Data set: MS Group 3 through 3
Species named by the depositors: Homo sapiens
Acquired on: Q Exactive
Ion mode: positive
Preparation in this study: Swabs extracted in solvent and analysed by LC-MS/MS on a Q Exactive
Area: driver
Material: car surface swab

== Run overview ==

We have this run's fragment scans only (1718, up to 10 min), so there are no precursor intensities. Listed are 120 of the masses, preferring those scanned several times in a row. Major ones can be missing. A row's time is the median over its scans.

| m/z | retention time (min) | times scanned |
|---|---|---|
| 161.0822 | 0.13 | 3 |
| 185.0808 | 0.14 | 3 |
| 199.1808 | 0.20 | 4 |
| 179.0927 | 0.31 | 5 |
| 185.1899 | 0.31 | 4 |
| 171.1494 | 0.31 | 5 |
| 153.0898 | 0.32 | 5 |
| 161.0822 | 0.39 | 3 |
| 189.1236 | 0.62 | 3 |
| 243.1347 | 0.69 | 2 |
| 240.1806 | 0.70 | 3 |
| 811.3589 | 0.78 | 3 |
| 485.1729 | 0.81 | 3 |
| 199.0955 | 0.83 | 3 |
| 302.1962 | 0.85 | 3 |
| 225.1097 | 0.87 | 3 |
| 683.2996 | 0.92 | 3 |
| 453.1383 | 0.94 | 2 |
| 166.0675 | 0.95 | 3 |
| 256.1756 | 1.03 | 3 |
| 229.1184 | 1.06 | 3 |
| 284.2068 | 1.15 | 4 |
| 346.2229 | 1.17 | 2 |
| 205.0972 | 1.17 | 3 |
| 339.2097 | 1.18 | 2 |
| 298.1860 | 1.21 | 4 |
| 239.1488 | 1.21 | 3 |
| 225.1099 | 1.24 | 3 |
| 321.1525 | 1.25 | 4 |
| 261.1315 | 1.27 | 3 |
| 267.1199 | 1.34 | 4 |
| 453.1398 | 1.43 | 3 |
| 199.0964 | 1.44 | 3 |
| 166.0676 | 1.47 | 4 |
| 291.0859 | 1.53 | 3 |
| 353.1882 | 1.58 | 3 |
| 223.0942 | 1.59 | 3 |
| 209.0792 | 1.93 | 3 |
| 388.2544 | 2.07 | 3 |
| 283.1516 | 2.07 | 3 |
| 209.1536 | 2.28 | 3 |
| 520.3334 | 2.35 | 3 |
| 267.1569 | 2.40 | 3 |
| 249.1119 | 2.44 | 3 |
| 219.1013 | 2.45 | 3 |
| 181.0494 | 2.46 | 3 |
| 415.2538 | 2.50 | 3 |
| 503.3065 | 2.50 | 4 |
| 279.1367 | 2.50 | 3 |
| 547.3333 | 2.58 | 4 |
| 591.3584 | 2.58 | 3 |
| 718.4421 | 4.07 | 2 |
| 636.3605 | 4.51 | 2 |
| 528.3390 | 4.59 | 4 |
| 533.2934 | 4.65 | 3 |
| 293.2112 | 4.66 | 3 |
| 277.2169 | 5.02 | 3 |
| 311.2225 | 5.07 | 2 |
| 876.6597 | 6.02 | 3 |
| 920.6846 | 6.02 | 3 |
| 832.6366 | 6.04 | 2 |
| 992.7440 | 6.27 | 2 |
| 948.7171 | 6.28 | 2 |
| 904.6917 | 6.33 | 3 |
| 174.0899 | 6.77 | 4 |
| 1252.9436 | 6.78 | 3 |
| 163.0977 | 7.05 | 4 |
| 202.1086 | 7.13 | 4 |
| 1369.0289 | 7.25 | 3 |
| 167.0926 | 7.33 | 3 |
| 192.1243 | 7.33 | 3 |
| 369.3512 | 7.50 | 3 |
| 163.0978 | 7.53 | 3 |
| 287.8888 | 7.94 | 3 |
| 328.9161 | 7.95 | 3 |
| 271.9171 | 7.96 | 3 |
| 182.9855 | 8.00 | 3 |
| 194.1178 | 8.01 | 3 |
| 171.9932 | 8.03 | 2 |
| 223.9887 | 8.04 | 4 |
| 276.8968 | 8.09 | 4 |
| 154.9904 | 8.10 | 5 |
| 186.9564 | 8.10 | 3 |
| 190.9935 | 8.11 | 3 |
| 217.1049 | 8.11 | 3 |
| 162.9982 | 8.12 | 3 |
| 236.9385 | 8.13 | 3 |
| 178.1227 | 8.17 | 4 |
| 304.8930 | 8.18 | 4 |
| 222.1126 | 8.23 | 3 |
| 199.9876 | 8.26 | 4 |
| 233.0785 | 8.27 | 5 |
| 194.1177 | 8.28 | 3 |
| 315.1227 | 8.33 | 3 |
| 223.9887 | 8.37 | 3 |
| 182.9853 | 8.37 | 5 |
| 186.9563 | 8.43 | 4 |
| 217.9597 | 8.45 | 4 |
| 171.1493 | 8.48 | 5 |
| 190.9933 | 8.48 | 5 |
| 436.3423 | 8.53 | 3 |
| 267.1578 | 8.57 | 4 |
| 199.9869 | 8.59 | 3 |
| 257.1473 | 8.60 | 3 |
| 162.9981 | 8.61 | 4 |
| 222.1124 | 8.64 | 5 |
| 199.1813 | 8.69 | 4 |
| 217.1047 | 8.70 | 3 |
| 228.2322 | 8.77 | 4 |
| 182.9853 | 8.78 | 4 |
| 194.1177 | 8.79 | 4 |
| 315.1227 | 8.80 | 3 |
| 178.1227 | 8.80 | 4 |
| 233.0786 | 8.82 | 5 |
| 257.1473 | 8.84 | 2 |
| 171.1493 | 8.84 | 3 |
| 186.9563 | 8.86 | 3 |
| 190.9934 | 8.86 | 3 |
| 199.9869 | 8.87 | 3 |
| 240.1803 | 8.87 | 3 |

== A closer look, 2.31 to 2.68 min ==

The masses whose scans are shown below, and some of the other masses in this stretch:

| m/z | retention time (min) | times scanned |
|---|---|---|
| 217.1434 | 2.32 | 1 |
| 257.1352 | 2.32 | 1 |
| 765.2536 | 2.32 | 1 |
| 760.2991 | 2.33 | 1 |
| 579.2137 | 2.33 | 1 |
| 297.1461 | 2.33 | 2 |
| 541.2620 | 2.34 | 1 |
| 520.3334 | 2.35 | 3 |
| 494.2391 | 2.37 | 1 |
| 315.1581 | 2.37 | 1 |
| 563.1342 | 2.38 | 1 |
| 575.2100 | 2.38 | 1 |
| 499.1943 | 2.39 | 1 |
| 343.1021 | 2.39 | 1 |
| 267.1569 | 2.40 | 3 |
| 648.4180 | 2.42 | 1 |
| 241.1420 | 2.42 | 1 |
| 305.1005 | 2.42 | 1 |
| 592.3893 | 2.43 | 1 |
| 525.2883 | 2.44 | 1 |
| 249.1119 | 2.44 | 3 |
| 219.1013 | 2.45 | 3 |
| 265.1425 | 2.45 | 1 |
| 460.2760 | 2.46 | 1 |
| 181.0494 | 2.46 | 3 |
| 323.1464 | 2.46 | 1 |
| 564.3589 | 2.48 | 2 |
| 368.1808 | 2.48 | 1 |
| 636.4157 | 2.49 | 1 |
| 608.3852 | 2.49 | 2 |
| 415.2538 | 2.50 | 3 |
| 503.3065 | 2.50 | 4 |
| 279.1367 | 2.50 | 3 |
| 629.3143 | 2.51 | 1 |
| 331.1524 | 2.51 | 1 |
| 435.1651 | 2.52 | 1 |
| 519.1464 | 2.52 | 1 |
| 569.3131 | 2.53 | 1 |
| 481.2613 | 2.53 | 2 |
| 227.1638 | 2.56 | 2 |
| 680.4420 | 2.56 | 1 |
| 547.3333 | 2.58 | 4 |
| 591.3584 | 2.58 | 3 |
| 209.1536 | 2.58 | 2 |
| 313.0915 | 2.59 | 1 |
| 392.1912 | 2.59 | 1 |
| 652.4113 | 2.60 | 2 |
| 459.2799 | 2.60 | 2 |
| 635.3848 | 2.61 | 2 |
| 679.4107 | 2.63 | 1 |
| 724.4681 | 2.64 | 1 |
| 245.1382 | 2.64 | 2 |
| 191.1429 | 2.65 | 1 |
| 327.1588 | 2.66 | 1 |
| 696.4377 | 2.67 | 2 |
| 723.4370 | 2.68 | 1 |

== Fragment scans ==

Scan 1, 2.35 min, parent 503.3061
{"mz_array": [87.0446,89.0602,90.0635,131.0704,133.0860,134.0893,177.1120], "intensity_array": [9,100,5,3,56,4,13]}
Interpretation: Fragment formulas: 131.0704 C6H11O3+, 89.0602 C4H9O2+, 87.0446 C4H7O2+. Neutral formula C22H46O12 ([M+H]+); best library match undecaethylene glycol, SMILES OCCOCCOCCOCCOCCOCCOCCOCCOCCOCCOCCO. Compound class: Organooxygen compounds.

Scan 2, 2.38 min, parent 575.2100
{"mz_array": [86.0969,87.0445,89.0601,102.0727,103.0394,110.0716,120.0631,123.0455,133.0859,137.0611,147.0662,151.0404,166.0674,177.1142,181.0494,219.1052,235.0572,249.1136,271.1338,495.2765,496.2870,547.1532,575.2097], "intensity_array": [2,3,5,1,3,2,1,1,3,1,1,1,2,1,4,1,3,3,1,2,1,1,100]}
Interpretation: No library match. No confident formula. Small ions: 103.0394 C4H7O3+, 89.0601 C4H9O2+, 87.0445 C4H7O2+, 86.0969 C5H12N+. Often a marker: 89.0601 (polyethylene glycol unit), 86.0969 (leucine or isoleucine immonium); isomers are possible.

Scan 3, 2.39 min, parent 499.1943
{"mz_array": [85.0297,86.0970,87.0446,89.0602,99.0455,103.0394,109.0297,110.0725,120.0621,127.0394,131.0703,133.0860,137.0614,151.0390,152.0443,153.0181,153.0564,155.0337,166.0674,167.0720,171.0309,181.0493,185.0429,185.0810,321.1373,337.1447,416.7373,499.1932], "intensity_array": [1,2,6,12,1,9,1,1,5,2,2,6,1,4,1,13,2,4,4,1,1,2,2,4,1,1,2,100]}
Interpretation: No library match. No confident formula. Small ions: 127.0394 C6H7O3+, 103.0394 C4H7O3+, 89.0602 C4H9O2+, 87.0446 C4H7O2+, 86.0970 C5H12N+. Often a marker: 89.0602 (polyethylene glycol unit); isomers are possible.

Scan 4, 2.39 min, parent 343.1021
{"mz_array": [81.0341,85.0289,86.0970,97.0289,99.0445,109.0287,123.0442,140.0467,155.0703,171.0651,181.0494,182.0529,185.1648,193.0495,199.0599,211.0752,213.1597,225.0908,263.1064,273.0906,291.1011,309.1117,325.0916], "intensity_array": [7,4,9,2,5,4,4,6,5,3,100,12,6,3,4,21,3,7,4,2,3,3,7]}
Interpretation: Peaks explained: 211.0752 C14H11O2+, 181.0494 C9H9O4+. Tentatively COc1cc(C(=O)OCC2OC(O)C(O)C(O)C2O)cc(OC)c1O or a related isomer (C15H20O10, [M+H-H2O]+). Estimated probability 0.52.
Chance of each structure for C15H20O10 [M+H-H2O]+: COc1cc(C(=O)OCC2OC(O)C(O)C(O)C2O)cc(OC)c1O (38%); Benzoic acid + 1O, 2MeO, O-Hex, COc1cc(C(=O)OC2OC(CO)C(O)C(O)C2O)cc(OC)c1O (6%); not listed (56%)

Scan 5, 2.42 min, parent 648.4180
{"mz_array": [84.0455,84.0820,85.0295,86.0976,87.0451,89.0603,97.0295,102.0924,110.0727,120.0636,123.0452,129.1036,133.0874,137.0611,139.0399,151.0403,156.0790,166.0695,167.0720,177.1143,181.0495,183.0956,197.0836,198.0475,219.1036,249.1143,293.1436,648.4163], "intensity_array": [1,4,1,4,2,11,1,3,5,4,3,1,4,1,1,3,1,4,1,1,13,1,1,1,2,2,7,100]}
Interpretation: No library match. No confident formula. Small ions: 139.0399 C7H7O3+, 89.0603 C4H9O2+. Often a marker: 89.0603 (polyethylene glycol unit); isomers are possible.

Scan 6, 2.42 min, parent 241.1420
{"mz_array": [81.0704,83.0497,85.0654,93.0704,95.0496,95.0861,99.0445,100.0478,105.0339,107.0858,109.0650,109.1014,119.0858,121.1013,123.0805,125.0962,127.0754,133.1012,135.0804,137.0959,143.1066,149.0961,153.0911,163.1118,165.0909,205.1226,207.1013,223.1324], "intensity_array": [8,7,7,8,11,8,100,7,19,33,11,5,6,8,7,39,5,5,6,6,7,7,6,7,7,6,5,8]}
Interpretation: Ion C13H21O4+, likely [M+H]+ of C13H20O4; structure open. Estimated probability 0.82.
Chance of each structure for C13H20O4 [M+H]+: 6,6-dimethylundecane-2,5,7,10-tetrone, CC(=O)CCC(=O)C(C)(C)C(=O)CCC(C)=O (in silico) (13%); tridecane-2,5,9,12-tetrone, CC(=O)CCC(=O)CCCC(=O)CCC(C)=O (8%); CC12CCC3(OO1)C(C)(C)CCC(=O)C3(C)O2 (3%); not listed (76%)

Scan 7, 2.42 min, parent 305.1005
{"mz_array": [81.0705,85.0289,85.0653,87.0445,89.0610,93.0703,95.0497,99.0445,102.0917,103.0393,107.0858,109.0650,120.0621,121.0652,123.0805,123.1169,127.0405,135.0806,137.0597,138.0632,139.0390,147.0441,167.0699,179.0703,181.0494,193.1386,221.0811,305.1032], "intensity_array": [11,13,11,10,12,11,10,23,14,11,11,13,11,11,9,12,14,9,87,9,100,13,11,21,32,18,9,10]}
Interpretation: Ion C16H17O6+, likely [M+H]+ of C16H16O6; structure open. Estimated probability 0.92.
Chance of each structure for C16H16O6 [M+H]+: Symplocosidin, COc1cc(C2Oc3cc(O)cc(O)c3CC2O)ccc1O (34%); 4'-O-Methylcatechin, COc1ccc(C2Oc3cc(O)cc(O)c3CC2O)cc1O (19%); Meciadanol, COC1Cc2c(O)cc(O)cc2OC1c1ccc(O)c(O)c1 (3%); not listed (44%)

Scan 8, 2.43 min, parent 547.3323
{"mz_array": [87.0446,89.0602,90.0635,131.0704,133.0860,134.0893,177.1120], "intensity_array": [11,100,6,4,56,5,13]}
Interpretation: Assigned product ions: 89.0602 C4H9O2+, 87.0446 C4H7O2+. [M+H]+ of C24H50O13, probably dodecaethylene glycol, OCCOCCOCCOCCOCCOCCOCCOCCOCCOCCOCCOCCO. Estimated probability 0.84. Likely class: Organooxygen compounds.
Chance of each structure for C24H50O13 [M+H]+: dodecaethylene glycol, OCCOCCOCCOCCOCCOCCOCCOCCOCCOCCOCCOCCO (84%); not listed (16%)

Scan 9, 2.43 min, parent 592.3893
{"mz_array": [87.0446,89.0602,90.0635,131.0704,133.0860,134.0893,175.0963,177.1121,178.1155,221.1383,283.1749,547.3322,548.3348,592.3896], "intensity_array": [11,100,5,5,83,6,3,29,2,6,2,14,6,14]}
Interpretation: Fragments: 547.3322 C24H51O13+, 221.1383 C10H21O5+, 131.0704 C6H11O3+, 89.0602 C4H9O2+, 87.0446 C4H7O2+. Ion C26H58NO13+, likely [M+NH4]+ of C26H54O13; structure open. Estimated probability 0.77. Likely class: Organooxygen compounds.
Chance of each structure for C26H54O13 [M+NH4]+: CCOCCOCCOCCOCCOCCOCCOCCOCCOCCOCCOCCOCCO (43%); OCCOCCOCCOCCOCCOCCCCOCCOCCOCCOCCOCCOCCO (5%); not listed (52%)

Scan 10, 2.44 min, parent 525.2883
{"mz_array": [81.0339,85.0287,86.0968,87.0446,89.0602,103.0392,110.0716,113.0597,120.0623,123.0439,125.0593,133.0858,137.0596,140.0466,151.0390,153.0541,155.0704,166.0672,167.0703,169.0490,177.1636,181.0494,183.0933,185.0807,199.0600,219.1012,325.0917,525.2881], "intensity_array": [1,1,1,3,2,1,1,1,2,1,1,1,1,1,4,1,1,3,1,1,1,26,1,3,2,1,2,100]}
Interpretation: Elutes with scan 1, and the two masses fit one molecule, C22H46O12, as [M+H]+ there and [M+Na]+ here. [M+Na]+ of C22H46O12, probably undecaethylene glycol, OCCOCCOCCOCCOCCOCCOCCOCCOCCOCCOCCO. Estimated probability 0.90. Likely class: Organooxygen compounds. This ion alone may not settle the call.

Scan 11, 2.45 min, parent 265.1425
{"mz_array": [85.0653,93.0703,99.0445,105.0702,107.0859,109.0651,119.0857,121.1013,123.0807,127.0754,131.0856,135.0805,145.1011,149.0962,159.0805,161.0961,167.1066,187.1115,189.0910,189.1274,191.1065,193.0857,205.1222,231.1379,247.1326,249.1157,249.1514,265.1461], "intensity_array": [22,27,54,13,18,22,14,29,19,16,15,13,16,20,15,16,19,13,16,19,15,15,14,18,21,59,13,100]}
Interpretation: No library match. No confident formula. Neutral losses: H2O to 247.1326, C2H4O2 to 205.1222, C6H10O4 to 119.0857. Small ions: 121.1013 C9H13+, 109.0651 C7H9O+, 99.0445 C5H7O2+, 93.0703 C7H9+, 85.0653 C5H9O+.

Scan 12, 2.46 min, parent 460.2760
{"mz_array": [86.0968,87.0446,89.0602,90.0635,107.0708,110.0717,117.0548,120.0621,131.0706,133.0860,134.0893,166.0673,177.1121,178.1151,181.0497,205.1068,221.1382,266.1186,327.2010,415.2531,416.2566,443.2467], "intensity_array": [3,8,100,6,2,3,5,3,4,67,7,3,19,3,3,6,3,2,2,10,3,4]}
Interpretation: Ion C19H42NO11+, likely [M+NH4]+ of C19H38O11; structure open. Estimated probability 0.93. Likely class: Carboxylic acids and derivatives.
Chance of each structure for C19H38O11 [M+NH4]+: O=COCCOCCOCCOCCOCCOCCOCCOCCOCCO (in silico) (18%); O=C(O)CCOCCOCCOCCOCCOCCOCCOCCOCCO (12%); not listed (70%)

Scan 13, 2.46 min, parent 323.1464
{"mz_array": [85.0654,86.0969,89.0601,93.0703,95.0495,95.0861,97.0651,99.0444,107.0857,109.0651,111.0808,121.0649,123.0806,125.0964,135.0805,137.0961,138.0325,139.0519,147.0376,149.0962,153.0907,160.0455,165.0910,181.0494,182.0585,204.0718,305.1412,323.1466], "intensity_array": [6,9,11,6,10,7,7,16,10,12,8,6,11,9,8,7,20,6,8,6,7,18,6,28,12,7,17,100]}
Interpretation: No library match. No confident formula. Small ions: 123.0806 C8H11O+, 109.0651 C7H9O+, 107.0857 C8H11+, 99.0444 C5H7O2+, 89.0601 C4H9O2+. Often a marker: 89.0601 (polyethylene glycol unit); isomers are possible.

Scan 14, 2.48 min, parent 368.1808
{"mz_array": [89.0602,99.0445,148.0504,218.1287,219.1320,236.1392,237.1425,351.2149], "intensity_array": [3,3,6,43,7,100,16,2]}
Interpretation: Fragment formulas: 236.1392 C12H18N3O2+, 218.1287 C12H16N3O+, 148.0504 C7H6N3O+. Ion C17H26N3O6+, likely [M+H]+ of C17H25N3O6; structure open. Estimated probability 0.93.
Chance of each structure for C17H25N3O6 [M+H]+: CCCCCC(O)c1cnc2ccn(C3OC(CO)C(O)C3O)c(=O)n12 (in silico) (15%); not listed (85%)

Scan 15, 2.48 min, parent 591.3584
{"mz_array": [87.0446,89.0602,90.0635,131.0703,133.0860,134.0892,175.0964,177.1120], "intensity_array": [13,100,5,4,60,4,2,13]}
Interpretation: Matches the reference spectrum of HO-PEG13-OH. Formula C26H54O14, ion [M+H]+, structure OCCOCCOCCOCCOCCOCCOCCOCCOCCOCCOCCOCCOCCO.

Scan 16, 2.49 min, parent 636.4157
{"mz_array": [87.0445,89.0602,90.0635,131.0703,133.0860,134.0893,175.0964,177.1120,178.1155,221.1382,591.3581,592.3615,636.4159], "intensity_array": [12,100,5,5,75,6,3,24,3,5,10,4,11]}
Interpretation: Fragment formulas: 89.0602 C4H9O2+, 87.0445 C4H7O2+. Ion C28H62NO14+, likely [M+NH4]+ of C28H58O14; structure open. Estimated probability 0.94. Likely class: Organooxygen compounds.
Chance of each structure for C28H58O14 [M+NH4]+: CCOCCOCCOCCOCCOCCOCCOCCOCCOCCOCCOCCOCCOCCO (19%); OCCOCCOCCOCCOCCOCCOCCCCOCCOCCOCCOCCOCCOCCO (in silico) (13%); not listed (68%)

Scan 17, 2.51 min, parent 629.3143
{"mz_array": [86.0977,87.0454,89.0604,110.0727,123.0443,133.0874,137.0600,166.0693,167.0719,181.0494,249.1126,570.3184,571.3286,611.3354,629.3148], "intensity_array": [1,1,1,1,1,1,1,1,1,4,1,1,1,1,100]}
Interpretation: Appears at about the same time as scan 15, and together they fit one molecule, C26H54O14, as [M+H]+ there and [M+K]+ here. Without that clue: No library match. No confident formula. Small ions: 123.0443 C7H7O2+, 89.0604 C4H9O2+. Often a marker: 89.0604 (polyethylene glycol unit); isomers are possible.

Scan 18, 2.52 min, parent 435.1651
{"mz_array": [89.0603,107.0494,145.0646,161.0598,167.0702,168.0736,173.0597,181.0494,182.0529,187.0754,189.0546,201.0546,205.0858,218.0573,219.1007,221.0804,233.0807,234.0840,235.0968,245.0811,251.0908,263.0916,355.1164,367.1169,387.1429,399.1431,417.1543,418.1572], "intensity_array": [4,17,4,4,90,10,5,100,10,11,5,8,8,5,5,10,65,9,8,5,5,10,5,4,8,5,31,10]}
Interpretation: Assigned ions: 417.1543 C22H25O8+, 233.0807 C13H13O4+, 187.0754 C12H11O2+, 181.0494 C9H9O4+, 167.0702 C9H11O3+, 107.0494 C7H7O+. Tentatively Ciwujiatone, COc1cc(C(=O)C2COC(c3cc(OC)c(O)c(OC)c3)C2CO)cc(OC)c1O or a related isomer (C22H26O9, [M+H]+). Estimated probability 0.52. Likely class: Furanoid lignans.
Chance of each structure for C22H26O9 [M+H]+: Ciwujiatone, COc1cc(C(=O)C2COC(c3cc(OC)c(O)c(OC)c3)C2CO)cc(OC)c1O (45%); COc1cc(C2OCC3C2COC3(O)c2cc(OC)c(O)c(OC)c2)cc(OC)c1O (in silico) (3%); not listed (52%)

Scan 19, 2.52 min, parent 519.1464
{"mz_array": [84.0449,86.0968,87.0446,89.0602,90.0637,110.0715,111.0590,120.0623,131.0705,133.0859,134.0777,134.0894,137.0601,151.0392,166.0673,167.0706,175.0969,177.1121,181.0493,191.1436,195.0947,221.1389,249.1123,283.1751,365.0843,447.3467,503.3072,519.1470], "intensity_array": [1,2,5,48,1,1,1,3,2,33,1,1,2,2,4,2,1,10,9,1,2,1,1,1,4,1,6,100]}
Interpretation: Assigned ions: 365.0843 C15H18NaO9+, 181.0493 C9H9O4+, 89.0602 C4H9O2+, 87.0446 C4H7O2+. Ion C23H28NaO12+, likely [M+Na]+ of C23H28O12; structure open. Estimated probability 0.92. Likely class: Tannins.
Chance of each structure for C23H28O12 [M+Na]+: COc1cc(CO)ccc1OC1OC(COC(=O)c2cc(OC)c(O)c(OC)c2)C(O)C(O)C1O (18%); COc1cc(C(=O)OCC2OC(Oc3ccc(CCO)cc3O)C(O)C(O)C2O)cc(OC)c1O (11%); COc1cc(C(=O)OCC2OC(Oc3cc(CCO)ccc3O)C(O)C(O)C2O)cc(OC)c1O (4%); COc1cc(C(=O)OCC2OC(OCCc3ccc(O)c(O)c3)C(O)C(O)C2O)cc(OC)c1O (4%); not listed (63%)

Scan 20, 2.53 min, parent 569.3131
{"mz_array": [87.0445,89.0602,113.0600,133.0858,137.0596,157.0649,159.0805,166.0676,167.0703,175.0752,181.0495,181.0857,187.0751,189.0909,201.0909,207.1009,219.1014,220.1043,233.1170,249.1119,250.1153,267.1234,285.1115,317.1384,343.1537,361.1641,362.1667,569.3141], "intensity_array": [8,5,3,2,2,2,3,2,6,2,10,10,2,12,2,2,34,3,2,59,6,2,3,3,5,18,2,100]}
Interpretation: Elutes with scan 8, and together they fit one molecule, C24H50O13, as [M+H]+ there and [M+Na]+ here. [M+Na]+ of C24H50O13, probably dodecaethylene glycol, OCCOCCOCCOCCOCCOCCOCCOCCOCCOCCOCCOCCO. Estimated probability 0.78. Likely class: Organooxygen compounds. This ion alone may not settle the call.

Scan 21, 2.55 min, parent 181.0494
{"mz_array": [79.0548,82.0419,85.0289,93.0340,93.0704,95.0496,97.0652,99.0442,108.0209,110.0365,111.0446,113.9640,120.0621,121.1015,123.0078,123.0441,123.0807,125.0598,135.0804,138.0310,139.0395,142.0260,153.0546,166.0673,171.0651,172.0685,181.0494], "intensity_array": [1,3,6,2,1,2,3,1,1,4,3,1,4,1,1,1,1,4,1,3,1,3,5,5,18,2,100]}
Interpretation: Assigned product ions: 153.0546 C8H9O3+, 125.0598 C7H9O2+, 111.0446 C6H7O2+, 97.0652 C6H9O+, 95.0496 C6H7O+, 85.0289 C4H5O2+. Tentatively Syringic acid, COc1cc(C(=O)O)cc(OC)c1O (C9H10O5, [M+H-H2O]+). Estimated probability 0.55.
Chance of each structure for C9H10O5 [M+H-H2O]+: Syringic acid, COc1cc(C(=O)O)cc(OC)c1O (55%); 3-Hydroxy-4,5-dimethoxybenzoic acid, COc1cc(C(=O)O)cc(O)c1OC (4%); not listed (41%)

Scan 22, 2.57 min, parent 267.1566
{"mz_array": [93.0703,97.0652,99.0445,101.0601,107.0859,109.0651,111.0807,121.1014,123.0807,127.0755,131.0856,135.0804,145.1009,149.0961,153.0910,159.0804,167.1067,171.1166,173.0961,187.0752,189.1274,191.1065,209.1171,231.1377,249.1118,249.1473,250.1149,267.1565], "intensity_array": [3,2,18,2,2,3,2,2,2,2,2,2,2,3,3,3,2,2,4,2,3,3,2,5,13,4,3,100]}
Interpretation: Ion C13H24NaO4+, likely [M+Na]+ of C13H24O4; structure open. This ion alone may not settle the call. Estimated probability 0.83.

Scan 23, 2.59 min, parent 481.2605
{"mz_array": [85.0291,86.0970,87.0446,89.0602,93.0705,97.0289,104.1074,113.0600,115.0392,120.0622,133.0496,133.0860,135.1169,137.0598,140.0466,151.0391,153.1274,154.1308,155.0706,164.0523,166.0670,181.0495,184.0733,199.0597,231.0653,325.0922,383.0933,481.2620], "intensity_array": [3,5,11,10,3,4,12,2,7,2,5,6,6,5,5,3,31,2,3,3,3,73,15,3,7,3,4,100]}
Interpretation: Tentatively decaethylene glycol, OCCOCCOCCOCCOCCOCCOCCOCCOCCOCCO (C20H42O11, [M+Na]+). This ion alone may not settle the call. Estimated probability 0.65.

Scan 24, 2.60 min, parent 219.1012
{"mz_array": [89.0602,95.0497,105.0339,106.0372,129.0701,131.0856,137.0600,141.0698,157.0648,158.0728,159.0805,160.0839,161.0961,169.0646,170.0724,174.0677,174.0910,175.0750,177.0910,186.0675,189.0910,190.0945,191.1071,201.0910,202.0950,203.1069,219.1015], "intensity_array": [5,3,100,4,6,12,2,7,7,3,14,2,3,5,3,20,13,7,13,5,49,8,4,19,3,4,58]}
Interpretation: Peaks explained: 201.0910 C13H13O2+, 189.0910 C12H13O2+, 105.0339 C7H5O+. Composition C13H15O3+; not identified further. Estimated probability 0.92.

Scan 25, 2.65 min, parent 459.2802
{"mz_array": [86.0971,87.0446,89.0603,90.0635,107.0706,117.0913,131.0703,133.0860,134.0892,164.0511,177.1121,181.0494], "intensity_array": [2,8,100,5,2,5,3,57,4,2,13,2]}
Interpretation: Elutes with scan 23, and the two masses fit one molecule, C20H42O11, as [M+Na]+ there and [M+H]+ here. Fragment formulas: 117.0913 C6H13O2+, 89.0603 C4H9O2+, 87.0446 C4H7O2+. [M+H]+ of C20H42O11, probably decaethylene glycol, OCCOCCOCCOCCOCCOCCOCCOCCOCCOCCO. Estimated probability 0.90. Likely class: Organooxygen compounds.
Chance of each structure for C20H42O11 [M+H]+: decaethylene glycol, OCCOCCOCCOCCOCCOCCOCCOCCOCCOCCO (90%); not listed (10%)

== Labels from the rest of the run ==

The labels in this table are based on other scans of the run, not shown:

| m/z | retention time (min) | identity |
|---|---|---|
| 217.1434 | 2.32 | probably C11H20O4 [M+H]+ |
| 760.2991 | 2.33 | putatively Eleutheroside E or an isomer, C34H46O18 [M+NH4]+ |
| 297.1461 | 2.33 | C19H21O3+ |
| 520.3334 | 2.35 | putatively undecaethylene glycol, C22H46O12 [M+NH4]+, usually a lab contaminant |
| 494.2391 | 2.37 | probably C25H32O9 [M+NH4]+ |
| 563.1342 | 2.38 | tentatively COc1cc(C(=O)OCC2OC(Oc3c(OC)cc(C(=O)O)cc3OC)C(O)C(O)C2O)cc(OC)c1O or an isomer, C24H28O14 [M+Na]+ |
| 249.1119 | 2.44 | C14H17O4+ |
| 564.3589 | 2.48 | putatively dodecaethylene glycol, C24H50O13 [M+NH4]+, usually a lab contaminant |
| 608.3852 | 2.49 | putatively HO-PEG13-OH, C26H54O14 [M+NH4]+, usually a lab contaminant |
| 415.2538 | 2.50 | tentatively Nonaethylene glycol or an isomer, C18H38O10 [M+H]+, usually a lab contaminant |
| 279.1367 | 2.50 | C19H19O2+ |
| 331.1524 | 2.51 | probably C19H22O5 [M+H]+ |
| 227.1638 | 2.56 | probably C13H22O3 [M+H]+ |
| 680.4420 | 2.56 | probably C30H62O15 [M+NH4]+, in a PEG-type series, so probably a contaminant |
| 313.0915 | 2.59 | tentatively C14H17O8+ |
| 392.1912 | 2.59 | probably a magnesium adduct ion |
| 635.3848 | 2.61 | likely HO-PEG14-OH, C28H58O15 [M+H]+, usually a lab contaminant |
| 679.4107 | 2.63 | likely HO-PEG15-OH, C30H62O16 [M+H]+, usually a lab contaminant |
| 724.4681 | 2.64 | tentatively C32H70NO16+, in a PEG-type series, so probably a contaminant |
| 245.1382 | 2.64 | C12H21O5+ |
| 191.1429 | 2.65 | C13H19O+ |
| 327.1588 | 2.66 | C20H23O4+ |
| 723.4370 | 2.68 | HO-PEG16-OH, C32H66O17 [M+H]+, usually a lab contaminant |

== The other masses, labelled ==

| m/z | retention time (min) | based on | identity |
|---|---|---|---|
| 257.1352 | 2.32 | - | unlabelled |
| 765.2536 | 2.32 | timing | probably [M+Na]+ of the molecule that gives 760.2991 (putatively Eleutheroside E or an isomer) |
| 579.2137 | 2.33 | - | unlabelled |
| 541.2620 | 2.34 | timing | probably [M+K]+ of the molecule that gives 520.3334 (putatively undecaethylene glycol), usually a lab contaminant |
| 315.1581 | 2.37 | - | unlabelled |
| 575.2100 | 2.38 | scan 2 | unlabelled |
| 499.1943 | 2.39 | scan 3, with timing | probably [M+Na]+ of the molecule that gives 494.2391 (C25H32O9) |
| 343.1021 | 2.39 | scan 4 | tentatively COc1cc(C(=O)OCC2OC(O)C(O)C(O)C2O)cc(OC)c1O or an isomer, C15H20O10 [M+H-H2O]+ |
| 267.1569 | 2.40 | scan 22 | probably C13H24O4 [M+Na]+ |
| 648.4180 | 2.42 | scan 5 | unlabelled |
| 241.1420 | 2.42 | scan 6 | probably C13H20O4 [M+H]+ |
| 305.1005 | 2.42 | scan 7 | probably C16H16O6 [M+H]+ |
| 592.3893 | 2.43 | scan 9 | probably C26H54O13 [M+NH4]+, in a PEG-type series, so probably a contaminant |
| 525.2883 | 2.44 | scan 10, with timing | probably [M+Na]+ of the molecule that gives 503.3065 (putatively undecaethylene glycol), usually a lab contaminant |
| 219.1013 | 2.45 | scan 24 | C13H15O3+ |
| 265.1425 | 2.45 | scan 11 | unlabelled |
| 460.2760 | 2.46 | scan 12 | probably C19H38O11 [M+NH4]+ |
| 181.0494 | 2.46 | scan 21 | tentatively Syringic acid, C9H10O5 [M+H-H2O]+ |
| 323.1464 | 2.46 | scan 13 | unlabelled |
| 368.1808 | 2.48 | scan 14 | probably C17H25N3O6 [M+H]+ |
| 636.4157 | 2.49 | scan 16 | probably C28H58O14 [M+NH4]+, in a PEG-type series, so probably a contaminant |
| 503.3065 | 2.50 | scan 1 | putatively undecaethylene glycol, C22H46O12 [M+H]+, usually a lab contaminant |
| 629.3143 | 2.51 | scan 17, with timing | probably [M+K]+ of the molecule that gives 591.3584 (putatively HO-PEG13-OH), usually a lab contaminant |
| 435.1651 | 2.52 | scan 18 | tentatively Ciwujiatone or an isomer, C22H26O9 [M+H]+ |
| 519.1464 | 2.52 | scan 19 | probably C23H28O12 [M+Na]+ |
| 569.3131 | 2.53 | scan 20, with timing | probably [M+Na]+ of the molecule that gives 547.3333 (likely dodecaethylene glycol), usually a lab contaminant |
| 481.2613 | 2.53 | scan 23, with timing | probably [M+Na]+ of the molecule that gives 459.2799 (likely decaethylene glycol), usually a lab contaminant |
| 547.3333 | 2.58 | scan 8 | likely dodecaethylene glycol, C24H50O13 [M+H]+, usually a lab contaminant |
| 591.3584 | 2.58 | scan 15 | putatively HO-PEG13-OH, C26H54O14 [M+H]+, usually a lab contaminant |
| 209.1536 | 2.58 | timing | probably [M+H-H2O]+ of the molecule that gives 227.1638 (C13H22O3) |
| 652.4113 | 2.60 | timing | probably [M+NH4]+ of the molecule that gives 635.3848 (likely HO-PEG14-OH), usually a lab contaminant |
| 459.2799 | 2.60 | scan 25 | likely decaethylene glycol, C20H42O11 [M+H]+, usually a lab contaminant |
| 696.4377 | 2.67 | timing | probably [M+NH4]+ of the molecule that gives 679.4107 (likely HO-PEG15-OH), usually a lab contaminant |

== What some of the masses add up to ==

- At 2.33 min, 2 masses probably come from one molecule, putatively Eleutheroside E or an isomer (C34H46O18): 760.2991 [M+NH4]+ and 765.2536 [M+Na]+.
- At 2.35 min, 2 masses probably come from one molecule, putatively undecaethylene glycol (C22H46O12), usually a lab contaminant: 520.3334 [M+NH4]+ and 541.2620 [M+K]+.
- At 2.37 min, 2 masses probably come from one molecule, C25H32O9: 494.2391 [M+NH4]+ and 499.1943 [M+Na]+.
- At 2.50 min, 2 masses probably come from one molecule, putatively undecaethylene glycol (C22H46O12), usually a lab contaminant: 503.3065 [M+H]+ and 525.2883 [M+Na]+.
- At 2.56 min, 2 masses probably come from one molecule, C13H22O3: 227.1638 [M+H]+ and 209.1536 [M+H-H2O]+.
- At 2.58 min, 2 masses probably come from one molecule, likely dodecaethylene glycol (C24H50O13), usually a lab contaminant: 547.3333 [M+H]+ and 569.3131 [M+Na]+.
- At 2.58 min, 2 masses probably come from one molecule, putatively HO-PEG13-OH (C26H54O14), usually a lab contaminant: 591.3584 [M+H]+ and 629.3143 [M+K]+.
- At 2.60 min, 2 masses probably come from one molecule, likely decaethylene glycol (C20H42O11), usually a lab contaminant: 459.2799 [M+H]+ and 481.2613 [M+Na]+.
- At 2.61 min, 2 masses probably come from one molecule, likely HO-PEG14-OH (C28H58O15), usually a lab contaminant: 635.3848 [M+H]+ and 652.4113 [M+NH4]+.
- At 2.63 min, 2 masses probably come from one molecule, likely HO-PEG15-OH (C30H62O16), usually a lab contaminant: 679.4107 [M+H]+ and 696.4377 [M+NH4]+.